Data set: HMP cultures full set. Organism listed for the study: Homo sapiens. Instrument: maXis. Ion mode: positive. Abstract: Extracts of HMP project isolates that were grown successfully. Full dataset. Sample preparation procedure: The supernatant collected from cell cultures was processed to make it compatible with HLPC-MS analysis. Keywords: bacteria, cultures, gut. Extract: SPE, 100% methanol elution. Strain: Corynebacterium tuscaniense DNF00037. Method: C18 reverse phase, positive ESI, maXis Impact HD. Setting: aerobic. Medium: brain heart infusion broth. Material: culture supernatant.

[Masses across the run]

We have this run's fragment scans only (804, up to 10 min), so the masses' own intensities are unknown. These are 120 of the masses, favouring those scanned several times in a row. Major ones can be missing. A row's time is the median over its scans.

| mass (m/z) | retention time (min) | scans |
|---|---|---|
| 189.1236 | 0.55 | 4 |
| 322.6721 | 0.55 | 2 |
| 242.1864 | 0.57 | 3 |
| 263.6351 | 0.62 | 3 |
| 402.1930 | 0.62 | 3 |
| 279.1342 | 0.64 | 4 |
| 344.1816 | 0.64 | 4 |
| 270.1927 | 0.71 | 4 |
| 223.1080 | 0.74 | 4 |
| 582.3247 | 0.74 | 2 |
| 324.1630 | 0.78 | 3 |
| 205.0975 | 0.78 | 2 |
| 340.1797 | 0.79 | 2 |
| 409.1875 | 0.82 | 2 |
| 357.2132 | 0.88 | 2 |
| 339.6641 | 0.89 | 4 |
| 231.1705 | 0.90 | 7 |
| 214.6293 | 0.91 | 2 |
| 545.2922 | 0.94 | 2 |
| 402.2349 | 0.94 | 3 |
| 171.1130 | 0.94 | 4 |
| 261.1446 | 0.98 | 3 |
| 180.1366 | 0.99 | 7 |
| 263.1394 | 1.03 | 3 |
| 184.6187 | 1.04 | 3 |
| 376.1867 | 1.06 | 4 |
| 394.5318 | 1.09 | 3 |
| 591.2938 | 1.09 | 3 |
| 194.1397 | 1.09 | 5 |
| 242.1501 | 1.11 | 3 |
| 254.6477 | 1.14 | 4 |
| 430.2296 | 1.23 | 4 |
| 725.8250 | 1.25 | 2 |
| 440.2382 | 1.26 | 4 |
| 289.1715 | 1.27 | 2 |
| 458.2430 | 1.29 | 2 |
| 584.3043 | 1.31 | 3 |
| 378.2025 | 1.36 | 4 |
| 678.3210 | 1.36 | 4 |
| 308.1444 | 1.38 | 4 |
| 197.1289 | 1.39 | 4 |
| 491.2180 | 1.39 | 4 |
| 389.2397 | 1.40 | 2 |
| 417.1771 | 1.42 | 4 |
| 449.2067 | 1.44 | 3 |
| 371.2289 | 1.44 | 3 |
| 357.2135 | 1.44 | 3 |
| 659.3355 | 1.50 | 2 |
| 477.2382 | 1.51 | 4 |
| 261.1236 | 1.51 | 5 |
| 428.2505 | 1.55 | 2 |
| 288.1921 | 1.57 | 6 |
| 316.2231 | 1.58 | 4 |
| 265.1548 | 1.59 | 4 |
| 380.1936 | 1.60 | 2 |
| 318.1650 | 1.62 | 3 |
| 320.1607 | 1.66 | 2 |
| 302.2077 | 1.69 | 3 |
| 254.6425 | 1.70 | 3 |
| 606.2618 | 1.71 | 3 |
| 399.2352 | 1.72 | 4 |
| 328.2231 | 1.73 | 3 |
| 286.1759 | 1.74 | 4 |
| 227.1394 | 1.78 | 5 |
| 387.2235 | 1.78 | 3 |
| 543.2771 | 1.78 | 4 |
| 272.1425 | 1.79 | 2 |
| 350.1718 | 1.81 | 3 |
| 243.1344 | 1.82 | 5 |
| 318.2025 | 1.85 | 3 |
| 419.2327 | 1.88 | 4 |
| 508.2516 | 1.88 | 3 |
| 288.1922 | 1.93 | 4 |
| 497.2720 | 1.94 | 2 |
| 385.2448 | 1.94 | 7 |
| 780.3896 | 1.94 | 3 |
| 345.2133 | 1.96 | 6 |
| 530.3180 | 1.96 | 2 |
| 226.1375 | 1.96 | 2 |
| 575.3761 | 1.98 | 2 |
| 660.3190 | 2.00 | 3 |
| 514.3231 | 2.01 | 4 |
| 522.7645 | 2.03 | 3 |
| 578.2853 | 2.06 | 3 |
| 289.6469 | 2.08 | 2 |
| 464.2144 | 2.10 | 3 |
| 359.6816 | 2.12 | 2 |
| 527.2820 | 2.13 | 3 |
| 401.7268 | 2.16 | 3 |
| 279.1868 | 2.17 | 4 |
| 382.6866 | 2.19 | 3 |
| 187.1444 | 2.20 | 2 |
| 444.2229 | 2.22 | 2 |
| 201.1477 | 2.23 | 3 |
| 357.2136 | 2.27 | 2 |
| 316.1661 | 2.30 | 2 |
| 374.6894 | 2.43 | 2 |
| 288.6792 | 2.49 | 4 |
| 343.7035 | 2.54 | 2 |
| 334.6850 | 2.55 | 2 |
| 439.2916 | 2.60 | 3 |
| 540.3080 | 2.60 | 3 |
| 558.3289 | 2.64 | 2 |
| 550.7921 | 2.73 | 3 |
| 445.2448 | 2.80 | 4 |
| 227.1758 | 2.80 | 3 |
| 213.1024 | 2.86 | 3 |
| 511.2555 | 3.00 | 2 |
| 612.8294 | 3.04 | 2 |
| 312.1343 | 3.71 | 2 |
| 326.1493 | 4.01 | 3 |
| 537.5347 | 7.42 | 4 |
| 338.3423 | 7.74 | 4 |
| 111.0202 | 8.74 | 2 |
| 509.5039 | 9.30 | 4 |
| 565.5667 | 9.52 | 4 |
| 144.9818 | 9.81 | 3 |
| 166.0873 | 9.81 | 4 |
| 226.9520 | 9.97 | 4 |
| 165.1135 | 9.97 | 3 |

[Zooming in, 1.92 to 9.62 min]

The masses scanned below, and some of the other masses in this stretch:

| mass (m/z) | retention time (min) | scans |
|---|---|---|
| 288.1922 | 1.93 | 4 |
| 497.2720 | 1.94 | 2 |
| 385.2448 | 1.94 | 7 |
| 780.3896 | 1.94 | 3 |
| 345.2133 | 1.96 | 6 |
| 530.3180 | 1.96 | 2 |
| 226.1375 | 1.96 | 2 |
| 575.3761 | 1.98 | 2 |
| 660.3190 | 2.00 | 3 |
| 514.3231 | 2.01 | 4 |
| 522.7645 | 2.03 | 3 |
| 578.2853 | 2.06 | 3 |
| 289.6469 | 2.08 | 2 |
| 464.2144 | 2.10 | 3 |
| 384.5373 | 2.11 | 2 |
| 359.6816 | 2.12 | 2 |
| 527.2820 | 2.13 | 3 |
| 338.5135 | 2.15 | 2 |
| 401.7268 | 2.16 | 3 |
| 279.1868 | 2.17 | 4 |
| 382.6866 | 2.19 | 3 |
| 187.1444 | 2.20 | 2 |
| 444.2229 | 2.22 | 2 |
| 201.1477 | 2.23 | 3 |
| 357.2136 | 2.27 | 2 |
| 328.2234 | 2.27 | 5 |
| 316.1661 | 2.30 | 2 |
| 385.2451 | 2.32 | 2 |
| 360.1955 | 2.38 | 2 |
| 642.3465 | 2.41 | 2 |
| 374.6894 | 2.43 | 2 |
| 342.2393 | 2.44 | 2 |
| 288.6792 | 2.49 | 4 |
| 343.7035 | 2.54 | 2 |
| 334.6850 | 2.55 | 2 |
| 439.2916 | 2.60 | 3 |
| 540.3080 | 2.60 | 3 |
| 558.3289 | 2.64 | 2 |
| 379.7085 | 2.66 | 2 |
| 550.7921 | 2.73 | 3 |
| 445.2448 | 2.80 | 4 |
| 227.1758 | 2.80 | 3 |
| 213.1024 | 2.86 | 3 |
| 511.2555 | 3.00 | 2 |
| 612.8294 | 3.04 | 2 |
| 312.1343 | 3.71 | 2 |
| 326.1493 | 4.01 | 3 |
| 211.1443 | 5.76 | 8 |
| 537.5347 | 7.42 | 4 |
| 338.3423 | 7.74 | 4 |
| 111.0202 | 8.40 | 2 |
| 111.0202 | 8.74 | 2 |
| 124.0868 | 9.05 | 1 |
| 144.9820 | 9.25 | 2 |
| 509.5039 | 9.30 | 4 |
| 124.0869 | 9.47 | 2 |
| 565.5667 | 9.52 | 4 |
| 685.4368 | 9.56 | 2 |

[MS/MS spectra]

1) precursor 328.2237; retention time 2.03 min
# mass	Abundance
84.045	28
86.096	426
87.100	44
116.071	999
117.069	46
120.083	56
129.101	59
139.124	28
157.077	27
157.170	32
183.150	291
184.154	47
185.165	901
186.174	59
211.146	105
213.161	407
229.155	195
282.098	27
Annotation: Likely formula C16H29N3O4 ([M+H]+, ion C16H30N3O4+). Likely class: Carboxylic acids and derivatives.
Assigned peaks:
86.096: C5H12N+
116.071: C5H10NO2+
117.069: C9H9+
183.150: C10H19N2O+
185.165: C10H21N2O+
213.161: C11H21N2O2+
229.155: C11H21N2O3+
Structure candidates for C16H29N3O4 [M+H]+, most likely first:
Val-Leu-Pro, CC(C)CC(NC(=O)C(N)C(C)C)C(=O)N1CCCC1C(=O)O 0.29
Val-Ile-Pro, CCC(C)C(NC(=O)C(N)C(C)C)C(=O)N1CCCC1C(=O)O 0.14
Ile-Val-Pro, CCC(C)C(N)C(=O)NC(C(=O)N1CCCC1C(=O)O)C(C)C 0.06
Leu-Val-Pro, CC(C)CC(N)C(=O)NC(C(=O)N1CCCC1C(=O)O)C(C)C 0.05
not listed 0.46

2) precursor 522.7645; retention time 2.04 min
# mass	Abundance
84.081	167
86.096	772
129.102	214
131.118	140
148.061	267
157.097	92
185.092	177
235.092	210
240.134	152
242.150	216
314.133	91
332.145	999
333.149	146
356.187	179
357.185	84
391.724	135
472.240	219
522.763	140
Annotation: Fragments with one fitting formula: 86.096 C5H12N+, 84.081 C5H10N+. No formula scored well. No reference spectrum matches.

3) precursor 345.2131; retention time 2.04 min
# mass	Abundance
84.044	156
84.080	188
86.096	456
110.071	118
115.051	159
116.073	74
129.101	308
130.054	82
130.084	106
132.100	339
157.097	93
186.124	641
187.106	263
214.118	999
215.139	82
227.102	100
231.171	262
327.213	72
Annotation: Ion formula probably C15H29N4O5+.
Assigned peaks:
84.044: C4H6NO+
84.080: C5H10N+
86.096: C5H12N+
110.071: C5H8N3+
157.097: C7H13N2O2+
186.124: C8H16N3O2+
187.106: C8H15N2O3+
214.118: C9H16N3O3+
215.139: C10H19N2O3+
227.102: C10H15N2O4+
231.171: C11H23N2O3+
Structure candidates for C15H28N4O5 [M+H]+, most likely first:
Asn-Val-Ile, CCC(C)C(NC(=O)C(NC(=O)C(N)CC(N)=O)C(C)C)C(=O)O 0.05
Asn-Val-Leu, CC(C)CC(NC(=O)C(NC(=O)C(N)CC(N)=O)C(C)C)C(=O)O 0.03
CCC(C)C(NC(=O)C(NC(=O)CNC(=O)CN)C(C)C)C(=O)O (in silico) 0.03
not listed 0.89

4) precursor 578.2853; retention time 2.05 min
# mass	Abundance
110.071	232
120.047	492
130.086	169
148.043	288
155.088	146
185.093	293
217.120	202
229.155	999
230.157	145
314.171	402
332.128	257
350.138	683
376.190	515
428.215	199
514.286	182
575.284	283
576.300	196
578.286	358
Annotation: Likely formula C24H43N5O9S ([M+H]+, ion C24H44N5O9S+).
Assigned peaks:
110.071: C5H8N3+
120.047: C4H10NOS+
130.086: C6H12NO2+
148.043: C5H10NO2S+
155.088: C9H15S+
185.093: C8H13N2O3+
229.155: C11H21N2O3+
314.171: C14H24N3O5+
350.138: C13H24N3O6S+
578.286: precursor
Structure candidates for C24H43N5O9S [M+H]+, most likely first:
CC(C)CC(NC(=O)C1CCCN1C(=O)C(CCS(C)=O)NC(=O)C(NC(=O)C(N)C(C)O)C(C)O)C(=O)O (in silico) 0.07
CCC(C)C(NC(=O)C1CCCN1C(=O)C(CCS(C)=O)NC(=O)C(NC(=O)C(N)C(C)O)C(C)O)C(=O)O (in silico) 0.03
not listed 0.90

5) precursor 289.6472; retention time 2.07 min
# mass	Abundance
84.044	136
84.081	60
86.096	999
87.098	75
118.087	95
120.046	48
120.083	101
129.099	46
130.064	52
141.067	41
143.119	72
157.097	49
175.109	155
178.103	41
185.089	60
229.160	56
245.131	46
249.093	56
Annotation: Fragments with one fitting formula: 86.096 C5H12N+, 84.081 C5H10N+, 84.044 C4H6NO+. No formula scored well. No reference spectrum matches.

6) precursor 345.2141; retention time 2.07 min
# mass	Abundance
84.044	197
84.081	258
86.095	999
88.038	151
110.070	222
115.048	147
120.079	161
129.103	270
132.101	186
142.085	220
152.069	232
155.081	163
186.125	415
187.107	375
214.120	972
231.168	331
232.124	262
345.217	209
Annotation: Likely formula C15H28N4O5 ([M+H]+, ion C15H29N4O5+). This scan alone may not settle the call.
Assigned peaks:
84.044: C4H6NO+
84.081: C5H10N+
86.095: C5H12N+
110.070: C5H8N3+
132.101: C6H14NO2+
142.085: C7H12NO2+
152.069: C6H8N4O+•
155.081: C7H11N2O2+
187.107: C8H15N2O3+
231.168: C11H23N2O3+

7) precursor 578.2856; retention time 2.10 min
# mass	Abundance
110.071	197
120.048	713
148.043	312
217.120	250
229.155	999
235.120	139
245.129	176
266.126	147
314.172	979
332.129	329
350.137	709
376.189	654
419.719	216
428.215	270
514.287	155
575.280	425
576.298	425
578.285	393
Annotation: Likely formula C24H43N5O9S ([M+H]+, ion C24H44N5O9S+).
Assigned peaks:
110.071: C5H8N3+
120.048: C4H10NOS+
148.043: C5H10NO2S+
217.120: C12H15N3O+•
229.155: C11H21N2O3+
245.129: C14H17N2O2+
350.137: C13H24N3O6S+
376.189: C16H30N3O5S+
578.285: precursor
Structure candidates for C24H43N5O9S [M+H]+, most likely first:
CC(C)CC(NC(=O)C1CCCN1C(=O)C(CCS(C)=O)NC(=O)C(NC(=O)C(N)C(C)O)C(C)O)C(=O)O (in silico) 0.07
CCC(C)C(NC(=O)C1CCCN1C(=O)C(CCS(C)=O)NC(=O)C(NC(=O)C(N)C(C)O)C(C)O)C(=O)O (in silico) 0.03
not listed 0.90

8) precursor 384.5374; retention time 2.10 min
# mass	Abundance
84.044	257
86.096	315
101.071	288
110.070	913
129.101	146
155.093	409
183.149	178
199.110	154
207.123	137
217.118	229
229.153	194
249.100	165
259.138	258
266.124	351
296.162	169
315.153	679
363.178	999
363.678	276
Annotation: Fragments with one fitting formula: 101.071 C4H9N2O+, 86.096 C5H12N+, 84.044 C4H6NO+. No formula scored well. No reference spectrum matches.

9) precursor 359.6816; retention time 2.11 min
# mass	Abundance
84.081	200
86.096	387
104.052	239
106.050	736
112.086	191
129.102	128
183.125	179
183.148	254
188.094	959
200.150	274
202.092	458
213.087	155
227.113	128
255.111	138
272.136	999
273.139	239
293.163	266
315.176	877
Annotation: Fragments with one fitting formula: 106.050 C3H8NO3+, 86.096 C5H12N+, 84.081 C5H10N+. No formula scored well. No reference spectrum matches.

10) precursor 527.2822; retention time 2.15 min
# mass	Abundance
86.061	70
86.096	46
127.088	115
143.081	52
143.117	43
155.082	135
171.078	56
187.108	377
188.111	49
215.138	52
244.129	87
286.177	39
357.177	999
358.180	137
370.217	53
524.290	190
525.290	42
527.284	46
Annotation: Likely formula C23H38N6O8 ([M+H]+, ion C23H39N6O8+). This scan alone may not settle the call.
Assigned peaks:
86.061: C4H8NO+
86.096: C5H12N+
143.081: C6H11N2O2+
143.117: C7H15N2O+
155.082: C7H11N2O2+
187.108: C8H15N2O3+
215.138: C10H19N2O3+
244.129: C10H18N3O4+
357.177: C15H25N4O6+
370.217: C14H32N3O8+
527.284: precursor
Structure candidates for C23H38N6O8 [M+H]+, most likely first:
CC(C)CC(NC(=O)CN)C(=O)N1CC(O)CC1C(=O)NCC(=O)N1CCCC1C(=O)NC(C)C(=O)O (in silico) 0.07
CCC(C)C(NC(=O)CN)C(=O)N1CC(O)CC1C(=O)NCC(=O)N1CCCC1C(=O)NC(C)C(=O)O (in silico) 0.04
not listed 0.89

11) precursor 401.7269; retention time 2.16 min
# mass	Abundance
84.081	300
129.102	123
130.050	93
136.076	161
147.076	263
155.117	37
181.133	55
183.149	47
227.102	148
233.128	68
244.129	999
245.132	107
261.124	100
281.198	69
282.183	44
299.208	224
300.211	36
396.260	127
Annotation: Fragments with one fitting formula: 130.050 C5H8NO3+, 84.081 C5H10N+. No formula scored well. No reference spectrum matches.

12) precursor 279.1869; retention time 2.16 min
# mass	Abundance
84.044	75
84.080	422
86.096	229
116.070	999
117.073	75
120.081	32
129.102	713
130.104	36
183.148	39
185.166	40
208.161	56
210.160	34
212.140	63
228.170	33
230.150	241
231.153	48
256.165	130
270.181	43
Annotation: Ion formula probably C19H23N2+. This scan alone may not settle the call. Much of the strong signal is not assigned to this ion.

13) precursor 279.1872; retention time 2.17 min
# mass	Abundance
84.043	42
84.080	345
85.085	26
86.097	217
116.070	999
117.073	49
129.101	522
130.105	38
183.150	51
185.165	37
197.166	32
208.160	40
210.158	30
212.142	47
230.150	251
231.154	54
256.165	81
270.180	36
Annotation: Ion formula probably C19H23N2+. This scan alone may not settle the call. Much of the strong signal is not assigned to this ion.

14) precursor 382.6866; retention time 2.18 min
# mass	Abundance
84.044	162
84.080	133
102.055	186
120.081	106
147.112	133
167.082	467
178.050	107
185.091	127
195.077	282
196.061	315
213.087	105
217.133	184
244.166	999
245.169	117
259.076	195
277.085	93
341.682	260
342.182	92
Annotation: Fragments with one fitting formula: 147.112 C6H15N2O2+, 102.055 C4H8NO2+, 84.080 C5H10N+, 84.044 C4H6NO+. No formula scored well. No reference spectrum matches.

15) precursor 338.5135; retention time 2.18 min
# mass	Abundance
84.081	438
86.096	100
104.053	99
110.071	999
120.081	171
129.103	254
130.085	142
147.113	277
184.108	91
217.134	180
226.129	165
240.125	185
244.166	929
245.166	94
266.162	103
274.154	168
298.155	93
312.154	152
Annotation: Fragments with one fitting formula: 86.096 C5H12N+, 84.081 C5H10N+. No formula scored well. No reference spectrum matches.

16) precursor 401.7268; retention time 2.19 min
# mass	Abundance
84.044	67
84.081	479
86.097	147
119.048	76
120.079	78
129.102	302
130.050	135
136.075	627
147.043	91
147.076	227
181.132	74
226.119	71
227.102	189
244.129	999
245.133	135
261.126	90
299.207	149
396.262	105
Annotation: Fragments with one fitting formula: 130.050 C5H8NO3+, 86.097 C5H12N+, 84.081 C5H10N+, 84.044 C4H6NO+. No formula scored well. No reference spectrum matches.

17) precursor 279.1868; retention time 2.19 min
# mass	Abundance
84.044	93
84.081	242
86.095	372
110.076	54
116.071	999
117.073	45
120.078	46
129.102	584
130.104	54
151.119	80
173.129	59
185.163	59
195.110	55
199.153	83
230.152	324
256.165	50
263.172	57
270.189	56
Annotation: Ion formula probably C19H23N2+. This scan alone may not settle the call. Much of the strong signal is not assigned to this ion.

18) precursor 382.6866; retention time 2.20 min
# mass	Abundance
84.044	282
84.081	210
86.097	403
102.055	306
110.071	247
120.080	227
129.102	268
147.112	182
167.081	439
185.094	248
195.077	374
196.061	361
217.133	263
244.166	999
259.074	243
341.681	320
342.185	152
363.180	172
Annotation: Fragments with one fitting formula: 147.112 C6H15N2O2+, 102.055 C4H8NO2+, 86.097 C5H12N+, 84.081 C5H10N+, 84.044 C4H6NO+. No formula scored well. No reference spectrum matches.

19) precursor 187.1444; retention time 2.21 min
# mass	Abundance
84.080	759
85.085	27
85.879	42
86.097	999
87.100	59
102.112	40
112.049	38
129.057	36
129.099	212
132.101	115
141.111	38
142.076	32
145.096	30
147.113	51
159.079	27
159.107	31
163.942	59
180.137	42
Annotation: Likely formula C9H18N2O2 ([M+H]+, ion C9H19N2O2+). This scan alone may not settle the call.
Assigned peaks:
84.080: C5H10N+
86.097: C5H12N+
132.101: C6H14NO2+
147.113: C6H15N2O2+

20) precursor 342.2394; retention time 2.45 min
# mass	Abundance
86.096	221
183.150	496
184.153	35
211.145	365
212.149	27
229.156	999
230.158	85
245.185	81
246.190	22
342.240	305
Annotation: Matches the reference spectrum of diprotin A. Formula C17H31N3O4, ion [M+H]+, structure CCC(C)C(N)C(=O)N1CCCC1C(=O)NC(C(=O)O)C(C)CC. Regioisomers cannot be ruled out by MS2. Compound class: Organic acids and derivatives / Carboxylic acids and derivatives.
Assigned peaks:
86.096: C5H12N+
183.150: C10H19N2O+
211.145: C11H19N2O2+
229.156: C11H21N2O3+
342.240: precursor

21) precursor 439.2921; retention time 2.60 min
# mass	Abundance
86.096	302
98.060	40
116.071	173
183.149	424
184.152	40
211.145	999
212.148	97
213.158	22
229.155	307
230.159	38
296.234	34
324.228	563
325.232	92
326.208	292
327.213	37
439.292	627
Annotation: Likely formula C22H38N4O5 ([M+H]+, ion C22H39N4O5+). Likely class: Polypeptides.
Assigned peaks:
86.096: C5H12N+
116.071: C5H10NO2+
183.149: C10H19N2O+
211.145: C11H19N2O2+
229.155: C11H21N2O3+
324.228: C17H30N3O3+
439.292: precursor
Structure candidates for C22H38N4O5 [M+H]+, most likely first:
CC(C)CC(N)C(=O)N1CCCC1C(=O)NC(CC(C)C)C(=O)N1CCCC1C(=O)O (in silico) 0.07
CCC(C)C(N)C(=O)N1CCCC1C(=O)NC(CC(C)C)C(=O)N1CCCC1C(=O)O (in silico) 0.04
CCC(C)C(NC(=O)C1CCCN1C(=O)C(N)CC(C)C)C(=O)N1CCCC1C(=O)O (in silico) 0.03
not listed 0.86

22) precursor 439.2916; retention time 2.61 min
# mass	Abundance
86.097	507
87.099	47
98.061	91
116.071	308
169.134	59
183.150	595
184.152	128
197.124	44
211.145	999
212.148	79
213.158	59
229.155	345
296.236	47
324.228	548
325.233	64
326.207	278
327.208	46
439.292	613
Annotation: Likely formula C22H38N4O5 ([M+H]+, ion C22H39N4O5+). Likely class: Polypeptides.
Assigned peaks:
86.097: C5H12N+
98.061: C5H8NO+
116.071: C5H10NO2+
169.134: C9H17N2O+
183.150: C10H19N2O+
197.124: C5H17N4O4+
211.145: C11H19N2O2+
213.158: C11H21N2O2+
229.155: C11H21N2O3+
296.236: C21H30N+
324.228: C17H30N3O3+
326.207: C16H28N3O4+
439.292: precursor
Structure candidates for C22H38N4O5 [M+H]+, most likely first:
CC(C)CC(N)C(=O)N1CCCC1C(=O)NC(CC(C)C)C(=O)N1CCCC1C(=O)O (in silico) 0.07
CCC(C)C(N)C(=O)N1CCCC1C(=O)NC(CC(C)C)C(=O)N1CCCC1C(=O)O (in silico) 0.04
CCC(C)C(NC(=O)C1CCCN1C(=O)C(N)CC(C)C)C(=O)N1CCCC1C(=O)O (in silico) 0.03
not listed 0.86

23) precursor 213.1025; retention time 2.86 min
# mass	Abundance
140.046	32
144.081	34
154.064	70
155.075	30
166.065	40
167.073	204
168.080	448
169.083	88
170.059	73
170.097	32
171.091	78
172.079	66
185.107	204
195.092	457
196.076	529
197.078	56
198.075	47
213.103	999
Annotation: Likely formula C13H12N2O ([M+H]+, ion C13H13N2O+).
Assigned peaks:
144.081: C10H10N+
154.064: C11H8N+
166.065: C12H8N+
167.073: C12H9N+•
168.080: C12H10N+
170.059: C11H8NO+
171.091: C11H11N2+
185.107: C12H13N2+
195.092: C13H11N2+
196.076: C13H10NO+
213.103: precursor
Structure candidates for C13H12N2O [M+H]+, most likely first:
2-(1H-indol-3-yl)-2,3-dihydro-1H-pyridin-4-one, O=C1C=CNC(c2c[nH]c3ccccc23)C1 0.06
1-(4,9-dihydro-3H-pyrido[3,4-b]indol-1-yl)ethanone, CC(=O)C1=NCCc2c1[nH]c1ccccc21 0.04
not listed 0.90

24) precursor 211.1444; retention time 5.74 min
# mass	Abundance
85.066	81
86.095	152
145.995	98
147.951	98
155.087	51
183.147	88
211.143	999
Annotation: Likely formula C11H18N2O2 ([M+H]+, ion C11H19N2O2+). Likely class: Carboxylic acids and derivatives.
Assigned peaks:
85.066: C5H9O+
86.095: C5H12N+
183.147: C10H19N2O+
211.143: precursor
Structure candidates for C11H18N2O2 [M+H]+, most likely first:
Cyclo(proline-leucine), CC(C)CC1NC(=O)C2CCCN2C1=O 0.34
not listed 0.66

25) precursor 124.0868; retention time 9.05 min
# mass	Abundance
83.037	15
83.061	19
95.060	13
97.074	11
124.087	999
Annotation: Ion formula C6H10N3+; adduct and structure open.
Assigned peaks:
83.061: C4H7N2+
95.060: C5H7N2+
97.074: C5H9N2+
124.087: precursor

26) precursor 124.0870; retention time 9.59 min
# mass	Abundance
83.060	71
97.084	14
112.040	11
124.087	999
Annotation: Ion formula C6H10N3+; adduct and structure open.
Assigned peaks:
83.060: C4H7N2+
124.087: precursor

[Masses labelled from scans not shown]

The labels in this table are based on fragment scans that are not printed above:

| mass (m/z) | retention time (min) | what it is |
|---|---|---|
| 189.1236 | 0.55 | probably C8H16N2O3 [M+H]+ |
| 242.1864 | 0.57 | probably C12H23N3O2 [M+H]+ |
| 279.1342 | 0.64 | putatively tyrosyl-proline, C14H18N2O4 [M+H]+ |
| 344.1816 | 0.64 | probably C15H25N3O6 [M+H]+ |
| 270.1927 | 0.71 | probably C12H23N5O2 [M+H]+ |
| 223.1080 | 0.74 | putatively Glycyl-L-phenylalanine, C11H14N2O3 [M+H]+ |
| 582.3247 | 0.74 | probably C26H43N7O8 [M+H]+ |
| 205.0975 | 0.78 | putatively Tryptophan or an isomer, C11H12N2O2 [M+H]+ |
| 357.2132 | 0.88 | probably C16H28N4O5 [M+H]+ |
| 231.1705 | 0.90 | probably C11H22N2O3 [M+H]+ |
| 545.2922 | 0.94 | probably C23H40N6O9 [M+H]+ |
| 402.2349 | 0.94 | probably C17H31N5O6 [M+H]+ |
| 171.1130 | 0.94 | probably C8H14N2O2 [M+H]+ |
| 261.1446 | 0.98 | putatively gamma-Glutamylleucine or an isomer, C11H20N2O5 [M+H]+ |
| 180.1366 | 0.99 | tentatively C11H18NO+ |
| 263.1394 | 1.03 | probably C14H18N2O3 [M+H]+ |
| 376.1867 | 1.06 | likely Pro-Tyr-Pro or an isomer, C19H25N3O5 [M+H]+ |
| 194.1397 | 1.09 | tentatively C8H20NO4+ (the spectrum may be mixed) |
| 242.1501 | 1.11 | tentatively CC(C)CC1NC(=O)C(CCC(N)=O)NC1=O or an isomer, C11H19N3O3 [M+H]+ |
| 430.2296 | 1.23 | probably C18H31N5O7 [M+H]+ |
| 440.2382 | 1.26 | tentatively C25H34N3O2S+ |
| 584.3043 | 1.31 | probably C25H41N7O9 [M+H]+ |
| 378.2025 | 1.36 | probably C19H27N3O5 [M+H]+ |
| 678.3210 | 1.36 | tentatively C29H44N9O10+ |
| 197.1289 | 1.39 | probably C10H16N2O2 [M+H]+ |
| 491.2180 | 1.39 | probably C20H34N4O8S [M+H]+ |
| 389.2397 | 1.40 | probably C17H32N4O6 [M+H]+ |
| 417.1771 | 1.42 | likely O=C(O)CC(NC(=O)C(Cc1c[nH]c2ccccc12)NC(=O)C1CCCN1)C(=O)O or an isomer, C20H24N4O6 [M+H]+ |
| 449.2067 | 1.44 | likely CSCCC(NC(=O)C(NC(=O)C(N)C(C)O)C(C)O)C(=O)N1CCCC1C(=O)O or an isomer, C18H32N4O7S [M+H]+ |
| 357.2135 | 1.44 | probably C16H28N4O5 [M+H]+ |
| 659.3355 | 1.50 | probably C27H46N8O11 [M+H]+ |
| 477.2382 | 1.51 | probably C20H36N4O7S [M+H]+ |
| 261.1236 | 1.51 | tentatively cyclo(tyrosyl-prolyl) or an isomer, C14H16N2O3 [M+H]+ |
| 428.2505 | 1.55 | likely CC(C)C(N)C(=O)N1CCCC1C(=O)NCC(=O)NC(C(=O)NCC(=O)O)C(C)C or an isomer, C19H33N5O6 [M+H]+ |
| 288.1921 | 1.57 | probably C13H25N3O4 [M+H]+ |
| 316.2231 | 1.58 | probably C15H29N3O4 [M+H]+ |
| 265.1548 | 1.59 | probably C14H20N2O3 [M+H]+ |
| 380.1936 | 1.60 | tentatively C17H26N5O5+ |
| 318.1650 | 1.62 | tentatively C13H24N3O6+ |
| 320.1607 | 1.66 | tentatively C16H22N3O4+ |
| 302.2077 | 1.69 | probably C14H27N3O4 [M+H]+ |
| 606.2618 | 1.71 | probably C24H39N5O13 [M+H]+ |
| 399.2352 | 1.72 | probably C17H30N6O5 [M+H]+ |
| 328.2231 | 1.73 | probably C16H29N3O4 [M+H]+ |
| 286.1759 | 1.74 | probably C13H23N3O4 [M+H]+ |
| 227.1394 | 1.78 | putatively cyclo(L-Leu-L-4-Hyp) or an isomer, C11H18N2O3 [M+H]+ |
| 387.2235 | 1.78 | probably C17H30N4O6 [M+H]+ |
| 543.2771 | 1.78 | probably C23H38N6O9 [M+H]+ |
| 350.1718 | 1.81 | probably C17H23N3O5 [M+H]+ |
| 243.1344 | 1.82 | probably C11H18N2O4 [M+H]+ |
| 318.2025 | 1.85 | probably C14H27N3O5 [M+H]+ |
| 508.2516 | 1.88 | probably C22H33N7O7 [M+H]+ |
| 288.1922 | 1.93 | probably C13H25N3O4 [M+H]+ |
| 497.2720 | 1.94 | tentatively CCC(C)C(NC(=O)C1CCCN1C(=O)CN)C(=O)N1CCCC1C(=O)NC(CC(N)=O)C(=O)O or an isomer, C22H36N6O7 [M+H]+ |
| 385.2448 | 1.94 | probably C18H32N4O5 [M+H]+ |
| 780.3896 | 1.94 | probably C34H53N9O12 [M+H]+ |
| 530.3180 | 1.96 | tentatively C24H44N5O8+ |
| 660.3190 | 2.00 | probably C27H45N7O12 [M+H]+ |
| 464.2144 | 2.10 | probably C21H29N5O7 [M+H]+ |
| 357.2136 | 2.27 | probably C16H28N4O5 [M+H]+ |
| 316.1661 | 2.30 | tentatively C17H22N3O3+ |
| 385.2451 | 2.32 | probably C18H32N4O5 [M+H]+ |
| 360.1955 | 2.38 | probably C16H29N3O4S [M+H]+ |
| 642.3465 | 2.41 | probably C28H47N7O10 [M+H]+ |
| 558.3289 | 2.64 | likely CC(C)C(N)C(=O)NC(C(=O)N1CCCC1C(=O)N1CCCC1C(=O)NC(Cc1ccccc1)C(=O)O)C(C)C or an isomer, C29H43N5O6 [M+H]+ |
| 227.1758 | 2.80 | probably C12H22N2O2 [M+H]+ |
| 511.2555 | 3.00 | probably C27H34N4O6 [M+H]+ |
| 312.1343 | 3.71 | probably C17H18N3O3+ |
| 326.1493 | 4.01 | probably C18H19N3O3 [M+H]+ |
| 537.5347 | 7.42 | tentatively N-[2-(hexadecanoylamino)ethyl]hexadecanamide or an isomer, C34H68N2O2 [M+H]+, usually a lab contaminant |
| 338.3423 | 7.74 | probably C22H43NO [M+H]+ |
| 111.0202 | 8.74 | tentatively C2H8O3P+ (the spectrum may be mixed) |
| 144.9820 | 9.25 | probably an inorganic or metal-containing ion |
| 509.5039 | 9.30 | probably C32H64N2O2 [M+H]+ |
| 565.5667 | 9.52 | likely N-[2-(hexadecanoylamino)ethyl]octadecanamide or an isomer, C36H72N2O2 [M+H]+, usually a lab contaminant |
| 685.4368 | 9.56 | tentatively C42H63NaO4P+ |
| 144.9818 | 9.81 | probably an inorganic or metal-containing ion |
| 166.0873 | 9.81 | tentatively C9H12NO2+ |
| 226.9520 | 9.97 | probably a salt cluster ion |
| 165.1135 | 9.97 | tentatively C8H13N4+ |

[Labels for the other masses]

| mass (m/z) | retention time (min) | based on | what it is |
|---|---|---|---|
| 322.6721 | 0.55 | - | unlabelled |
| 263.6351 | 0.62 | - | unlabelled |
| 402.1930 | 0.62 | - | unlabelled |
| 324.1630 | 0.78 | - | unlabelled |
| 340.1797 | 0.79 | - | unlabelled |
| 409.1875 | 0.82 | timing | probably [2M+H]+ of the molecule that gives 205.0975 (putatively Tryptophan or an isomer) |
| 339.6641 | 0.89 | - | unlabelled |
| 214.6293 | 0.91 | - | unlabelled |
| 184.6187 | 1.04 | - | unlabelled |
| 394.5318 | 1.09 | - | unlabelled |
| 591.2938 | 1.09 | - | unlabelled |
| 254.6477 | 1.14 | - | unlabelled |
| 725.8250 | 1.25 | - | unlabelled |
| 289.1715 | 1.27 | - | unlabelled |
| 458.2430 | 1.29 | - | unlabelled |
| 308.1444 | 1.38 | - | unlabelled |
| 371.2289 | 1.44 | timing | probably [M+H-H2O]+ of the molecule that gives 389.2397 (C17H32N4O6) |
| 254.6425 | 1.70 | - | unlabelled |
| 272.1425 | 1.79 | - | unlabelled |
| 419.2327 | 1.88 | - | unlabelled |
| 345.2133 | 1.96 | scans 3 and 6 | probably C15H28N4O5 [M+H]+ |
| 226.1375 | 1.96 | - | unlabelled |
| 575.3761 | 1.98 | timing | probably [2M+H]+ of the molecule that gives 288.1922 (C13H25N3O4) |
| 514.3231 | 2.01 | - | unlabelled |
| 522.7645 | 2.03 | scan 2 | unlabelled |
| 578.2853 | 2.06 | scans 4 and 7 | probably C24H43N5O9S [M+H]+ |
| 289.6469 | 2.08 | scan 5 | unlabelled |
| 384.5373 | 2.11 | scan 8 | unlabelled |
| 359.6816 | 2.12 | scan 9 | unlabelled |
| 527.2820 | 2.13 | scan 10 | probably C23H38N6O8 [M+H]+ |
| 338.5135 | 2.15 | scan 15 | unlabelled |
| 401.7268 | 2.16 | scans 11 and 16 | unlabelled |
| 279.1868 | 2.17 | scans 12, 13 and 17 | tentatively C19H23N2+ (the spectrum may be mixed) |
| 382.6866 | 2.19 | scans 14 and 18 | unlabelled |
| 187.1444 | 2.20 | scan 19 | probably C9H18N2O2 [M+H]+ |
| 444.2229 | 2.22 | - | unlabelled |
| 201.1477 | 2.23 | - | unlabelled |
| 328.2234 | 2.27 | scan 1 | probably C16H29N3O4 [M+H]+ |
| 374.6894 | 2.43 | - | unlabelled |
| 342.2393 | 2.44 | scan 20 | putatively diprotin A or an isomer, C17H31N3O4 [M+H]+ |
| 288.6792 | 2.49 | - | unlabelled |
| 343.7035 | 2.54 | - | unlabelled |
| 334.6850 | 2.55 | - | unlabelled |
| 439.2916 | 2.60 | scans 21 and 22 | probably C22H38N4O5 [M+H]+ |
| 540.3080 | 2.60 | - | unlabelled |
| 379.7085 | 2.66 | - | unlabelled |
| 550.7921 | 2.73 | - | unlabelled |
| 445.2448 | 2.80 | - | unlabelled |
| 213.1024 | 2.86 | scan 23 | probably C13H12N2O [M+H]+ |
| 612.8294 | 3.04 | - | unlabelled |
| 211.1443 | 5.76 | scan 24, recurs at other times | probably C11H18N2O2 [M+H]+ (perhaps background, or a peak's tail) |
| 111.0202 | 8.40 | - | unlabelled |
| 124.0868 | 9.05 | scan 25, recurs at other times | C6H10N3+ (perhaps background, or a peak's tail) |
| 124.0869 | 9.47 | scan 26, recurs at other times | C6H10N3+ (perhaps background, or a peak's tail) |

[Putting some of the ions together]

- At 0.78 min, 2 masses probably come from one molecule, putatively Tryptophan or an isomer (C11H12N2O2): 205.0975 [M+H]+ and 409.1875 [2M+H]+.
- At 1.40 min, 2 masses probably come from one molecule, C17H32N4O6: 389.2397 [M+H]+ and 371.2289 [M+H-H2O]+.
- At 1.93 min, 2 masses probably come from one molecule, C13H25N3O4: 288.1922 [M+H]+ and 575.3761 [2M+H]+.